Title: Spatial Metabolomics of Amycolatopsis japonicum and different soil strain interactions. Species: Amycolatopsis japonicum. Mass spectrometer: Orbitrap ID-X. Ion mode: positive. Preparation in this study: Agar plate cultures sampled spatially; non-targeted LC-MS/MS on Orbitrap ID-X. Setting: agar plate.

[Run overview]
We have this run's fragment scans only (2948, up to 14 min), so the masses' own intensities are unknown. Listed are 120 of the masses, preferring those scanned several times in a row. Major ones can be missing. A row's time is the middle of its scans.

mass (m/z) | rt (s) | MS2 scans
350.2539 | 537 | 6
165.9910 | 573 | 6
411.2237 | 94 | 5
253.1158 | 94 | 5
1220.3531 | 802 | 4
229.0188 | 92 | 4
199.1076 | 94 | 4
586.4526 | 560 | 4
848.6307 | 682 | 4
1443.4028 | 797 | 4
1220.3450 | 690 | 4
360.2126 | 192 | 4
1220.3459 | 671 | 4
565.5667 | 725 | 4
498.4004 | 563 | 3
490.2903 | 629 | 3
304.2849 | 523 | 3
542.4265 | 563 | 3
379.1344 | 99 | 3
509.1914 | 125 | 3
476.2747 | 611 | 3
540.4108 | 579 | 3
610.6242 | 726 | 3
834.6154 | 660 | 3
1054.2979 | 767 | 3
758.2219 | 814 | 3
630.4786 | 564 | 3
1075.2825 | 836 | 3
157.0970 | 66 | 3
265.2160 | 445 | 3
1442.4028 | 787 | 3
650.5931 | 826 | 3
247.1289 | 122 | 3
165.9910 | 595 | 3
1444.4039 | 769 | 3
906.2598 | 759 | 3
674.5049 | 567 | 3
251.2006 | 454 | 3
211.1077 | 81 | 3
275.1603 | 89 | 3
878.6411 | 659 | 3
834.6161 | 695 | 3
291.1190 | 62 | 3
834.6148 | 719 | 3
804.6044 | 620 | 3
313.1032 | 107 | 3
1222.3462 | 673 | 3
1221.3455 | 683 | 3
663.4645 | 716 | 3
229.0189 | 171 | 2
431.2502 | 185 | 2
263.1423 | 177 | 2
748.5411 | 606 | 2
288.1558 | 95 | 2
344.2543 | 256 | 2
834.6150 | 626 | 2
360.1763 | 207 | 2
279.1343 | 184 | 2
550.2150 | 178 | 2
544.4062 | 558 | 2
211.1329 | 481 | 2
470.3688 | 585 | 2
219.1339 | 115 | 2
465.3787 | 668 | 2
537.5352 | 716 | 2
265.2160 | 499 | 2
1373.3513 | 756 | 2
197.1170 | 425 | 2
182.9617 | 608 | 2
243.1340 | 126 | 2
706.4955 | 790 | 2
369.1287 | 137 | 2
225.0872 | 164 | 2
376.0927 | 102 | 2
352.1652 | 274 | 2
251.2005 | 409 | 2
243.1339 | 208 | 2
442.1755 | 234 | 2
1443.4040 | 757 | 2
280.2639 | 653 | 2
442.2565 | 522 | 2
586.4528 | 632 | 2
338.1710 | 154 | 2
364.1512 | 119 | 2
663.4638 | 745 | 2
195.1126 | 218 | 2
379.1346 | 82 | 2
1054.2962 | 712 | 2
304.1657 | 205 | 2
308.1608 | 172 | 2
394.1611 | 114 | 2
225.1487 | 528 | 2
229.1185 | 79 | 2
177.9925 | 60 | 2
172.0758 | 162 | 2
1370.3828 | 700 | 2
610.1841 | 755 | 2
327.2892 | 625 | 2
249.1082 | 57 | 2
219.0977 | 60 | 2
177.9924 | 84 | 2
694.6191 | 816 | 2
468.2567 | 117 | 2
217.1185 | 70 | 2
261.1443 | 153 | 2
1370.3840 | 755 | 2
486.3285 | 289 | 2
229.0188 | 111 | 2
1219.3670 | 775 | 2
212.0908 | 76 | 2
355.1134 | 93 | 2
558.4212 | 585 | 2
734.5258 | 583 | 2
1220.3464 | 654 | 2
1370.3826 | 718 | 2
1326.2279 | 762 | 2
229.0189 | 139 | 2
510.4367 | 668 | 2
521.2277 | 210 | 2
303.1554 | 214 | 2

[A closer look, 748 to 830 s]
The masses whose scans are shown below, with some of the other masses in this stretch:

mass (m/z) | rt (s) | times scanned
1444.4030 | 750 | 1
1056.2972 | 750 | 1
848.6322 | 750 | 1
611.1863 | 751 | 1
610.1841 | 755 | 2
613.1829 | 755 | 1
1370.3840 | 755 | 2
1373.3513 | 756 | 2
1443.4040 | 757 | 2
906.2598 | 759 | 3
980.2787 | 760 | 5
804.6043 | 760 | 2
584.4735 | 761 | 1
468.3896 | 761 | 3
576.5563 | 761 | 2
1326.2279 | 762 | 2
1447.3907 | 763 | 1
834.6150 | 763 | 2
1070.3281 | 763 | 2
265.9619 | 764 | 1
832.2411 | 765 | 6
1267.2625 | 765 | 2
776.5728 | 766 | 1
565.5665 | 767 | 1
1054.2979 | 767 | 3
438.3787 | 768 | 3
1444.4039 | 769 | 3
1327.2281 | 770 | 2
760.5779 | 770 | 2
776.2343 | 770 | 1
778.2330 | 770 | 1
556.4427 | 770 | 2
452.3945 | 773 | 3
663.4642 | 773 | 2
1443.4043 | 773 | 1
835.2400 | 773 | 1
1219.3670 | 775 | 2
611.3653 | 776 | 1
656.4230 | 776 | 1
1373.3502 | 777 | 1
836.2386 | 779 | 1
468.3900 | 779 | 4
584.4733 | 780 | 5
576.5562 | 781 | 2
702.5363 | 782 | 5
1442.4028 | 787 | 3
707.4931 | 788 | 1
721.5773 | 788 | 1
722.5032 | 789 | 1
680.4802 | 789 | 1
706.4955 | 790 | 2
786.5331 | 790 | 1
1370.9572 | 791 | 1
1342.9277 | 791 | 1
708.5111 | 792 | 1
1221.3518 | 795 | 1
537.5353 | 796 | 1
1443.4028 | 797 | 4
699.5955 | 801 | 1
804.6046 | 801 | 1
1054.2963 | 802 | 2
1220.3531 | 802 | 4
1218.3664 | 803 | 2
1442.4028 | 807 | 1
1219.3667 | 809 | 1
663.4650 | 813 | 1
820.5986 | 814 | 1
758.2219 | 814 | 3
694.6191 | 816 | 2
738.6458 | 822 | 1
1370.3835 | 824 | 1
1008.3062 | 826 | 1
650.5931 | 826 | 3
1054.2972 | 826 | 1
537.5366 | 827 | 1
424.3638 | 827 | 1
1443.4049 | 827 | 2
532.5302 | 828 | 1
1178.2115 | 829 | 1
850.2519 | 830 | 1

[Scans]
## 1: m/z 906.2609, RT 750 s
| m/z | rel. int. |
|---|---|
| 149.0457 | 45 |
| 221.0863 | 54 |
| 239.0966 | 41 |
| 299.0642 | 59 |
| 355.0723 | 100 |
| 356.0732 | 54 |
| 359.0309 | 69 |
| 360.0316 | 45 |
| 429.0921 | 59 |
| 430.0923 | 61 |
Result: By mass alone: 149.0457 C6H5N4O+.

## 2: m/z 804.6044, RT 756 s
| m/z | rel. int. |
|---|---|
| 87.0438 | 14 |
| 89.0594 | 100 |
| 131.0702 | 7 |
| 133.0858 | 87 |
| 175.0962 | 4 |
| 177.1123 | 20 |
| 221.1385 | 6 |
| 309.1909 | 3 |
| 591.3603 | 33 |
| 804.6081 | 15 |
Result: Best ion formula, uncertain: C40H86NO14+. Class: Organooxygen compounds.
Fragment ions:
  804.6081 precursor
  221.1385 C10H21O5+
  177.1123 C8H17O4+
  133.0858 C6H13O3+
  131.0702 C6H11O3+
  89.0594 C4H9O2+
  87.0438 C4H7O2+
Possible structures for C40H82O14 [M+NH4]+ (probability):
  CCCCCCCCCCCCCCOCCOCCOCCOCCOCCOCCOCCOCCOCCOCCOCCOCCOCCO 42%
  none of these 58%

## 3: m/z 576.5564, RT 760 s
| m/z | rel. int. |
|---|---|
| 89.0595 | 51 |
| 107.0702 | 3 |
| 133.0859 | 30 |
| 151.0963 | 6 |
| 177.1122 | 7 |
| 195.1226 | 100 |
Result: Likely formula C34H70O5 ([M+NH4]+, ion C34H74NO5+).
Fragment ions:
  195.1226 C8H19O5+
  151.0963 C6H15O4+
Possible structures for C34H70O5 [M+NH4]+ (probability):
  CCCCCCCCCCCCCCCCCCCCCCCCCCOCCOCCOCCOCCO (in silico) 17%
  CCCCCCCCCCCCCOCCOCCOCCOCCOCCCCCCCCCCCCC 7%
  none of these 76%

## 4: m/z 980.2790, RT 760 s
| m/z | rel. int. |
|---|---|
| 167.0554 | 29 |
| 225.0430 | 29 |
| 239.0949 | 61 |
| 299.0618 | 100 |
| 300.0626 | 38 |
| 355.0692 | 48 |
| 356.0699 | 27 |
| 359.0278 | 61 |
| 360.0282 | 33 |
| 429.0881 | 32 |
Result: Likely siloxane background ion.

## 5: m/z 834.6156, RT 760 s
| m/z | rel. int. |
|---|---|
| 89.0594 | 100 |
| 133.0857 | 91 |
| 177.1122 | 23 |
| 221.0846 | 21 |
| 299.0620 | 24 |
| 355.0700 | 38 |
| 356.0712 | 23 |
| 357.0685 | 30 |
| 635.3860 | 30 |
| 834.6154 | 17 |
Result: Likely formula C41H84O15 ([M+NH4]+, ion C41H88NO15+). Class: Organooxygen compounds. This scan alone may not settle the call.
Fragment ions:
  834.6154 precursor
  177.1122 C8H17O4+
  133.0857 C6H13O3+
  89.0594 C4H9O2+
Possible structures for C41H84O15 [M+NH4]+ (probability):
  CCCCCCCCCCCCCOCCOCCOCCOCCOCCOCCOCCOCCOCCOCCOCCOCCOCCOCCO 35%
  CC(C)CCCCCCCCCCOCCOCCOCCOCCOCCOCCOCCOCCOCCOCCOCCOCCOCCOCCO 3%
  none of these 62%

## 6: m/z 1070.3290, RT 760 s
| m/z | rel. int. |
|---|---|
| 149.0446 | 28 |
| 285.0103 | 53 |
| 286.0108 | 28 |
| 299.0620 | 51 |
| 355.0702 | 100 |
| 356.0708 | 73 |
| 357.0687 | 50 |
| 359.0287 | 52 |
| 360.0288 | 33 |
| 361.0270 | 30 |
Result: By mass alone: 149.0446 C5H9O5+.

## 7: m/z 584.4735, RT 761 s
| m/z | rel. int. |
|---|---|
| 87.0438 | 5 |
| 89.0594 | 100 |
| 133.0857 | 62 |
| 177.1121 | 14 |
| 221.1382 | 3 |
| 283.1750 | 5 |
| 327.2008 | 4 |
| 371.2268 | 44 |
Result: [M+NH4]+ of C30H62O9; a weak lead is CCCCCCCCCCCCCCOCCOCCOCCOCCOCCOCCOCCOCCO or something close to it.
Fragment ions:
  371.2268 C16H35O9+
  327.2008 C14H31O8+
  283.1750 C12H27O7+
  177.1121 C8H17O4+
  133.0857 C6H13O3+
  89.0594 C4H9O2+
  87.0438 C4H7O2+

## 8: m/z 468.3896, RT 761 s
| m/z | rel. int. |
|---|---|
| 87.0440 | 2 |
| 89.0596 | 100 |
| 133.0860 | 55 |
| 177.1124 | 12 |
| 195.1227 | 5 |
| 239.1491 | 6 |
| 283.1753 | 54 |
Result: Likely formula C24H50O7 ([M+NH4]+, ion C24H54NO7+).
Fragment ions:
  283.1753 C12H27O7+
  239.1491 C10H23O6+
  195.1227 C8H19O5+
Possible structures for C24H50O7 [M+NH4]+ (probability):
  Hexaethylene glycol monododecyl ether, CCCCCCCCCCCCOCCOCCOCCOCCOCCOCCO 38%
  CCCCCCCCCCC(C)OCCOCCOCCOCCOCCOCCO (in silico) 5%
  none of these 57%

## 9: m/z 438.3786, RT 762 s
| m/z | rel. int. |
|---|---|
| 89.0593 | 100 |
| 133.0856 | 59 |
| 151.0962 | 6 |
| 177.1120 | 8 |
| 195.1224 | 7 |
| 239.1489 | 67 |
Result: Likely formula C23H48O6 ([M+NH4]+, ion C23H52NO6+). Class: Organooxygen compounds.
Fragment ions:
  239.1489 C10H23O6+
  195.1224 C8H19O5+
  151.0962 C6H15O4+
Possible structures for C23H48O6 [M+NH4]+ (probability):
  2-[2-[2-[2-(2-tridecoxyethoxy)ethoxy]ethoxy]ethoxy]ethanol, CCCCCCCCCCCCCOCCOCCOCCOCCOCCO 20%
  CCCCCCCCCCCC(C)OCCOCCOCCOCCOCCO (in silico) 11%
  none of these 69%

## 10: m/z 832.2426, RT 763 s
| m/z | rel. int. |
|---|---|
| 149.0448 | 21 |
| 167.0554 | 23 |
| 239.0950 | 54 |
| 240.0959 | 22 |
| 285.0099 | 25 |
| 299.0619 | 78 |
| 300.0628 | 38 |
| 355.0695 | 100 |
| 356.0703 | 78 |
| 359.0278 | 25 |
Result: Likely siloxane background ion.

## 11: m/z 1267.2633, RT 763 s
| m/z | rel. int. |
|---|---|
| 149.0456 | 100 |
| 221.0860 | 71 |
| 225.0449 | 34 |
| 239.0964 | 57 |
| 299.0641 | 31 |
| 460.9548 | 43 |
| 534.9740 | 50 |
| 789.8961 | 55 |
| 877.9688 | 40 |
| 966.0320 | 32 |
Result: By mass alone: 149.0456 C6H5N4O+.

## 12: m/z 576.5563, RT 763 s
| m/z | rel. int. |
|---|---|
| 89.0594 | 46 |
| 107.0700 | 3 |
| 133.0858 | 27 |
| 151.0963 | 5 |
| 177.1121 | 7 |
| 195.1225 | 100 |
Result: Likely formula C34H70O5 ([M+NH4]+, ion C34H74NO5+).
Fragment ions:
  195.1225 C8H19O5+
  151.0963 C6H15O4+
Possible structures for C34H70O5 [M+NH4]+ (probability):
  CCCCCCCCCCCCCCCCCCCCCCCCCCOCCOCCOCCOCCO (in silico) 17%
  CCCCCCCCCCCCCOCCOCCOCCOCCOCCCCCCCCCCCCC 7%
  none of these 76%

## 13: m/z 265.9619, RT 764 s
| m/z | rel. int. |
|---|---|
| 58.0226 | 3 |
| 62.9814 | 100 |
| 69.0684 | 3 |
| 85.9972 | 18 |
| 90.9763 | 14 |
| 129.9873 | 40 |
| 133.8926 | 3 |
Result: Likely inorganic or metal-containing ion.

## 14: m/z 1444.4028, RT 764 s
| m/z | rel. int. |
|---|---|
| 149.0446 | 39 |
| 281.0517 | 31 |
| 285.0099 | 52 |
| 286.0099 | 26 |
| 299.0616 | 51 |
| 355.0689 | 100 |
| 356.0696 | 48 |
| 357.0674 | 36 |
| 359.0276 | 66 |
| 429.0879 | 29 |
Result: By mass alone: 149.0446 C5H9O5+.

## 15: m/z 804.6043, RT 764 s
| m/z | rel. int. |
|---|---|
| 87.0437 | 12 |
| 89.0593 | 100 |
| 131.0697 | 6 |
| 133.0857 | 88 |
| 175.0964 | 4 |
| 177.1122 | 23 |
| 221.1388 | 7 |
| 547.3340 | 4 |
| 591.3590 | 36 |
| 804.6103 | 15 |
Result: Best ion formula, uncertain: C40H86NO14+. Class: Organooxygen compounds.
Fragment ions:
  804.6103 precursor
  591.3590 C26H55O14+
  221.1388 C10H21O5+
  177.1122 C8H17O4+
  175.0964 C8H15O4+
  133.0857 C6H13O3+
  131.0697 C6H11O3+
  89.0593 C4H9O2+
  87.0437 C4H7O2+
Possible structures for C40H82O14 [M+NH4]+ (probability):
  CCCCCCCCCCCCCCOCCOCCOCCOCCOCCOCCOCCOCCOCCOCCOCCOCCOCCO 42%
  none of these 58%

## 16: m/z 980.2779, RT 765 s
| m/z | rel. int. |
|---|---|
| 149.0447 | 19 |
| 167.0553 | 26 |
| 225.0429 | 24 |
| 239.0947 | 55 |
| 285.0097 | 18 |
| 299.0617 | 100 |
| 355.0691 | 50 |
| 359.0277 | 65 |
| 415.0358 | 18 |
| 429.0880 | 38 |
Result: Likely siloxane background ion.

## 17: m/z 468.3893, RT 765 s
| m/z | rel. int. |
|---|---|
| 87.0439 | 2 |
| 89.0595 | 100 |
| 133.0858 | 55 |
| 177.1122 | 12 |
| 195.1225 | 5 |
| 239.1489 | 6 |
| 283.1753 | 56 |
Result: Likely formula C24H50O7 ([M+NH4]+, ion C24H54NO7+). Class: Organooxygen compounds.
Fragment ions:
  283.1753 C12H27O7+
  239.1489 C10H23O6+
  195.1225 C8H19O5+
Possible structures for C24H50O7 [M+NH4]+ (probability):
  Hexaethylene glycol monododecyl ether, CCCCCCCCCCCCOCCOCCOCCOCCOCCOCCO 38%
  CCCCCCCCCCC(C)OCCOCCOCCOCCOCCOCCO (in silico) 5%
  none of these 57%

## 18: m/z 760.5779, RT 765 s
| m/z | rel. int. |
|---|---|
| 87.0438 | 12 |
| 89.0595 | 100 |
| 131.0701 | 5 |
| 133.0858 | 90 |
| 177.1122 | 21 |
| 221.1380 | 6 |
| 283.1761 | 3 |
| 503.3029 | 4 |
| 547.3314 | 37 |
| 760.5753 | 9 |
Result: Likely formula C38H78O13 ([M+NH4]+, ion C38H82NO13+).
Fragment ions:
  760.5753 precursor
  547.3314 C24H51O13+
  221.1380 C10H21O5+
  177.1122 C8H17O4+
  133.0858 C6H13O3+
  131.0701 C6H11O3+
  89.0595 C4H9O2+
  87.0438 C4H7O2+
Possible structures for C38H78O13 [M+NH4]+ (probability):
  CCCCCCCCCCCCCCOCCOCCOCCOCCOCCOCCOCCOCCOCCOCCOCCOCCO 36%
  CCCCCCCCCCCCC(C)OCCOCCOCCOCCOCCOCCOCCOCCOCCOCCOCCOCCO (in silico) 3%
  none of these 61%

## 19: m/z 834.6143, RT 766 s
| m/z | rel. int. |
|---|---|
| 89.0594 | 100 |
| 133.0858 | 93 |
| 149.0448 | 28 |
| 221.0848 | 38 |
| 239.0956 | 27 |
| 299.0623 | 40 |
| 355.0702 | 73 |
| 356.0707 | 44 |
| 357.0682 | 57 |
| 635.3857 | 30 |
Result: By mass alone: 133.0858 C6H13O3+, 89.0594 C4H9O2+.

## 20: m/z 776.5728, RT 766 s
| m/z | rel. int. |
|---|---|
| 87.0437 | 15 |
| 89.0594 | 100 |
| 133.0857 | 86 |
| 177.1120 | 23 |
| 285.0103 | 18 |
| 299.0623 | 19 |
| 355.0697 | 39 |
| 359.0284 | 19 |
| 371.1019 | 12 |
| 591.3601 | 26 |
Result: Best ion formula, uncertain: C38H82NO14+.
Fragment ions:
  177.1120 C8H17O4+
  133.0857 C6H13O3+
  89.0594 C4H9O2+
  87.0437 C4H7O2+
Possible structures for C38H78O14 [M+NH4]+ (probability):
  CCCCCCCCCCCCOCCOCCOCCOCCOCCOCCOCCOCCOCCOCCOCCOCCOCCO 43%
  none of these 57%

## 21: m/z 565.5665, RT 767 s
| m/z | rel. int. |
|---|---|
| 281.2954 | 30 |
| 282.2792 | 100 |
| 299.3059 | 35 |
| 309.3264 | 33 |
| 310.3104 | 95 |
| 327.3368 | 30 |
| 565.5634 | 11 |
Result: [M+H]+ of C36H72N2O2; a weak lead is N-[2-(hexadecanoylamino)ethyl]octadecanamide, CCCCCCCCCCCCCCCCCC(=O)NCCNC(=O)CCCCCCCCCCCCCCC or something close to it. Class: Fatty Acyls.
Fragment ions:
  565.5634 precursor
  327.3368 C20H43N2O+
  310.3104 C20H40NO+
  309.3264 C20H41N2+
  299.3059 C18H39N2O+
  282.2792 C18H36NO+
  281.2954 C18H37N2+

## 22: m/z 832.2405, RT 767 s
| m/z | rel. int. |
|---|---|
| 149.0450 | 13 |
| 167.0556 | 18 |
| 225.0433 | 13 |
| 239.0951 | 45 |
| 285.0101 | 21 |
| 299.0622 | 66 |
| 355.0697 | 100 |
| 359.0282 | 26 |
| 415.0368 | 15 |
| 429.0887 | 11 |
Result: Likely siloxane background ion.

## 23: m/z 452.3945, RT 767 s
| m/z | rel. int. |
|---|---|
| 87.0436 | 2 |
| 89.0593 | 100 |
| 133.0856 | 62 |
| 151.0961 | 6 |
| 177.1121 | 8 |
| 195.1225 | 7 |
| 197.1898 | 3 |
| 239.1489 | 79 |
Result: Likely CCCCCCCCCCCCCCOCCOCCOCCOCCOCCO or a close isomer (C24H50O6, [M+NH4]+). Class: Organooxygen compounds.
Fragment ions:
  239.1489 C10H23O6+
  195.1225 C8H19O5+
  151.0961 C6H15O4+

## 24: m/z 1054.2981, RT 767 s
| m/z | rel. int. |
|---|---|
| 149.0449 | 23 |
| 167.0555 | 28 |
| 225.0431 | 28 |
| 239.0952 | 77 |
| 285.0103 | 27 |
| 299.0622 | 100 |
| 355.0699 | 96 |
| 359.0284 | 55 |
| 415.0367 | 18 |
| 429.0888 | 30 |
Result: Likely siloxane background ion.

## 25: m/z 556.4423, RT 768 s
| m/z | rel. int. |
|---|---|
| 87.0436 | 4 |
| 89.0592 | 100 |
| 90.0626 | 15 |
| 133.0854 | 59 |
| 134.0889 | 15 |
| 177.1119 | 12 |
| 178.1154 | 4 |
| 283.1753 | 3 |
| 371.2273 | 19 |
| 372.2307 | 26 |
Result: Likely Octaethylene glycol monododecyl ether, CCCCCCCCCCCCOCCOCCOCCOCCOCCOCCOCCOCCO or a close isomer (C28H58O9, [M+NH4]+). Class: Organooxygen compounds.
Fragment ions:
  371.2273 C16H35O9+
  177.1119 C8H17O4+
  133.0854 C6H13O3+
  89.0592 C4H9O2+
  87.0436 C4H7O2+

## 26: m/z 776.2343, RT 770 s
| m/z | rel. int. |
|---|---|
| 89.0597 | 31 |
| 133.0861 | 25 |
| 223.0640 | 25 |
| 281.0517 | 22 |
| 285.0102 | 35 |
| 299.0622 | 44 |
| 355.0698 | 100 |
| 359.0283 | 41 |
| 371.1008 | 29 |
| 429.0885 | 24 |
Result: By mass alone: 133.0861 C6H13O3+, 89.0597 C4H9O2+.

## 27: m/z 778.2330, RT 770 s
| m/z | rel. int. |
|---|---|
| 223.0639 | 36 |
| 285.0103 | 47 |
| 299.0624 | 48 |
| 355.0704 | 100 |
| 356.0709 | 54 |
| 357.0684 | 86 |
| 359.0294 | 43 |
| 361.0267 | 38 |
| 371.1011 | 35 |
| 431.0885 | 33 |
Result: Unassigned.

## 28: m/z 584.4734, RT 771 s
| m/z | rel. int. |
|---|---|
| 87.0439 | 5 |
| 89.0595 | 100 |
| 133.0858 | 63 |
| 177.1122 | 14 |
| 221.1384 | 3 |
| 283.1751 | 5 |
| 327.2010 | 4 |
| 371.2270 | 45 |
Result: [M+NH4]+ of C30H62O9; a weak lead is CCCCCCCCCCCCCCOCCOCCOCCOCCOCCOCCOCCOCCO or something close to it. Class: Organooxygen compounds.
Fragment ions:
  371.2270 C16H35O9+
  327.2010 C14H31O8+
  283.1751 C12H27O7+
  177.1122 C8H17O4+
  133.0858 C6H13O3+
  89.0595 C4H9O2+
  87.0439 C4H7O2+

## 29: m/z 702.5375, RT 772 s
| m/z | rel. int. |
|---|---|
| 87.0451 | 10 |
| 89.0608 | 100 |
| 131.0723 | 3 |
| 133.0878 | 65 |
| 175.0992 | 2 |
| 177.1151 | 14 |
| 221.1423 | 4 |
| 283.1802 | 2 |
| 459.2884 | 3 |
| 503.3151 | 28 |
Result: Best ion formula, uncertain: C35H76NO12+.

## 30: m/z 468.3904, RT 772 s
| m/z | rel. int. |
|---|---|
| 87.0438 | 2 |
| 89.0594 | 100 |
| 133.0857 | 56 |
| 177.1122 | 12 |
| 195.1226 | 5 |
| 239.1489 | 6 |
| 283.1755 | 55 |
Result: Likely formula C24H50O7 ([M+NH4]+, ion C24H54NO7+). Class: Organooxygen compounds.
Fragment ions:
  283.1755 C12H27O7+
  239.1489 C10H23O6+
  195.1226 C8H19O5+
Possible structures for C24H50O7 [M+NH4]+ (probability):
  Hexaethylene glycol monododecyl ether, CCCCCCCCCCCCOCCOCCOCCOCCOCCOCCO 38%
  CCCCCCCCCCC(C)OCCOCCOCCOCCOCCOCCO (in silico) 5%
  none of these 57%

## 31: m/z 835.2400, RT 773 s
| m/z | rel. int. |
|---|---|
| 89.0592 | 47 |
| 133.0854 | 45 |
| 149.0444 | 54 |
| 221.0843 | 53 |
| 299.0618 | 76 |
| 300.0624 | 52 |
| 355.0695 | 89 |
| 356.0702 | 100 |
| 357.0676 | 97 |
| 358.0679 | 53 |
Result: By mass alone: 149.0444 C5H9O5+, 133.0854 C6H13O3+, 89.0592 C4H9O2+.

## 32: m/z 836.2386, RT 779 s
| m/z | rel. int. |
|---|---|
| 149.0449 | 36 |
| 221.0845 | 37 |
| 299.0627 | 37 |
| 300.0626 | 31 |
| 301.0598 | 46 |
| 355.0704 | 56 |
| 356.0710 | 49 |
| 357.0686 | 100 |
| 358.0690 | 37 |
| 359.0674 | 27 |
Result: Unknown.

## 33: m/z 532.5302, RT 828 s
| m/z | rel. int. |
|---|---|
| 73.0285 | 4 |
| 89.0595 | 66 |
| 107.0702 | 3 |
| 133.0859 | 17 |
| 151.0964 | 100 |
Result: [M+NH4]+ of C32H66O4; a weak lead is 2-[2-(2-hexacosoxyethoxy)ethoxy]ethanol, CCCCCCCCCCCCCCCCCCCCCCCCCCOCCOCCOCCO or something close to it. Class: Organooxygen compounds.
Fragment ions:
  151.0964 C6H15O4+
  73.0285 C3H5O2+

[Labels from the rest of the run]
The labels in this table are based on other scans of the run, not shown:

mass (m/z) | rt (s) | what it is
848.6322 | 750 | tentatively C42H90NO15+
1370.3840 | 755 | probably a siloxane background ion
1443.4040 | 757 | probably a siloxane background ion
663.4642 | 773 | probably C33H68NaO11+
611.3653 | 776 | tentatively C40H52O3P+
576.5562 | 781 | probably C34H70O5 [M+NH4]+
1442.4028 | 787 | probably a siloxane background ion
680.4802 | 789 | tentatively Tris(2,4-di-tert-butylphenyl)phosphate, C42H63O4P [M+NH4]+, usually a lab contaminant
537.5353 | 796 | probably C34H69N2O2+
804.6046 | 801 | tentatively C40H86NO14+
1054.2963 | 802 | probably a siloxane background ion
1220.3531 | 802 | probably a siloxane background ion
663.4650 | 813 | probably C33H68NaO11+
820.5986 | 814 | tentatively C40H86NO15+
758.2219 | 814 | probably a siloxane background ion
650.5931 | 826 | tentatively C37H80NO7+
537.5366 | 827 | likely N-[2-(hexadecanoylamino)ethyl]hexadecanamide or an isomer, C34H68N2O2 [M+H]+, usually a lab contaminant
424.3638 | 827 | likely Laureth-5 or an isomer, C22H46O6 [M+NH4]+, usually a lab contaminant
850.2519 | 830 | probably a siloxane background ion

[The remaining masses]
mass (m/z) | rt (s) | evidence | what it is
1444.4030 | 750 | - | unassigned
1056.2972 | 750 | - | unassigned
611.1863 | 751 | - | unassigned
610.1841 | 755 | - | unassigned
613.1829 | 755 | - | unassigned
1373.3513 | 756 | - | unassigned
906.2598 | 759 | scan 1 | unassigned
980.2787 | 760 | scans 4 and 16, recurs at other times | probably a siloxane background ion (perhaps background, or a peak's tail)
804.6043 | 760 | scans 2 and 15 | tentatively C40H86NO14+
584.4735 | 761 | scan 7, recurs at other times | tentatively CCCCCCCCCCCCCCOCCOCCOCCOCCOCCOCCOCCOCCO or an isomer, C30H62O9 [M+NH4]+, usually a lab contaminant (perhaps background, or a peak's tail)
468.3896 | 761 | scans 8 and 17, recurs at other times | probably C24H50O7 [M+NH4]+ (perhaps background, or a peak's tail)
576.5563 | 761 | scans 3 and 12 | probably C34H70O5 [M+NH4]+
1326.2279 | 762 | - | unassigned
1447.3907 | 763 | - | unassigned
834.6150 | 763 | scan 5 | probably C41H84O15 [M+NH4]+
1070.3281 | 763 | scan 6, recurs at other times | unassigned (perhaps background, or a peak's tail)
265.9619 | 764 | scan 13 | probably an inorganic or metal-containing ion
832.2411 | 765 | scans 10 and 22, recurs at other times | probably a siloxane background ion (perhaps background, or a peak's tail)
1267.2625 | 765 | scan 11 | unassigned
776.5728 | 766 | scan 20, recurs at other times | tentatively C38H82NO14+ (perhaps background, or a peak's tail)
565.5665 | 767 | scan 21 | tentatively N-[2-(hexadecanoylamino)ethyl]octadecanamide or an isomer, C36H72N2O2 [M+H]+, usually a lab contaminant
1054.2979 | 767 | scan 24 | probably a siloxane background ion
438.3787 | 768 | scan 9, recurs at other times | probably C23H48O6 [M+NH4]+ (perhaps background, or a peak's tail)
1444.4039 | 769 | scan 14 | unassigned
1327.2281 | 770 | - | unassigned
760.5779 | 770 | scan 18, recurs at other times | probably C38H78O13 [M+NH4]+ (perhaps background, or a peak's tail)
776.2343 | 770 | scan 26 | unassigned
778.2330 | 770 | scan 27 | unassigned
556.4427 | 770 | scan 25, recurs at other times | likely Octaethylene glycol monododecyl ether or an isomer, C28H58O9 [M+NH4]+, usually a lab contaminant (perhaps background, or a peak's tail)
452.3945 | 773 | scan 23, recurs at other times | likely CCCCCCCCCCCCCCOCCOCCOCCOCCOCCO or an isomer, C24H50O6 [M+NH4]+, usually a lab contaminant (perhaps background, or a peak's tail)
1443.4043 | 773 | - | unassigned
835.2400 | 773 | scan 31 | unassigned
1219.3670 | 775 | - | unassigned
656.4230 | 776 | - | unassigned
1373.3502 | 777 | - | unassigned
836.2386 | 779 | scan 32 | unassigned
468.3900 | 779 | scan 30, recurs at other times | probably C24H50O7 [M+NH4]+ (perhaps background, or a peak's tail)
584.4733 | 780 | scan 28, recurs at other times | tentatively CCCCCCCCCCCCCCOCCOCCOCCOCCOCCOCCOCCOCCO or an isomer, C30H62O9 [M+NH4]+, usually a lab contaminant (perhaps background, or a peak's tail)
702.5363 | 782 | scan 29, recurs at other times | tentatively C35H76NO12+ (perhaps background, or a peak's tail)
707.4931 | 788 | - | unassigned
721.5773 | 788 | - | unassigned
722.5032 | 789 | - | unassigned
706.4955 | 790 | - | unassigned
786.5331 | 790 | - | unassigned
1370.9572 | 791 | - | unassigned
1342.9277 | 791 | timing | probably [2M+NH4]+ of the molecule that gives 680.4802 (tentatively Tris(2,4-di-tert-butylphenyl)phosphate), usually a lab contaminant
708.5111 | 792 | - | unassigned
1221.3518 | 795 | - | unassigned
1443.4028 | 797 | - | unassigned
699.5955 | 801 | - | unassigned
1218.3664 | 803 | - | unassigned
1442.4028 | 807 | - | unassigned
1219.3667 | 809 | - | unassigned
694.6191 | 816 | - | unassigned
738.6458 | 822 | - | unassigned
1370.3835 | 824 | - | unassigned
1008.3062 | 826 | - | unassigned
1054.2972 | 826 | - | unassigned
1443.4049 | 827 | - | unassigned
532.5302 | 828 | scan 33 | tentatively 2-[2-(2-hexacosoxyethoxy)ethoxy]ethanol or an isomer, C32H66O4 [M+NH4]+, usually a lab contaminant
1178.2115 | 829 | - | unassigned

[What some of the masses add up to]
- At 789 s, 2 masses probably come from one molecule, tentatively Tris(2,4-di-tert-butylphenyl)phosphate (C42H63O4P), usually a lab contaminant: 680.4802 [M+NH4]+ and 1342.9277 [2M+NH4]+.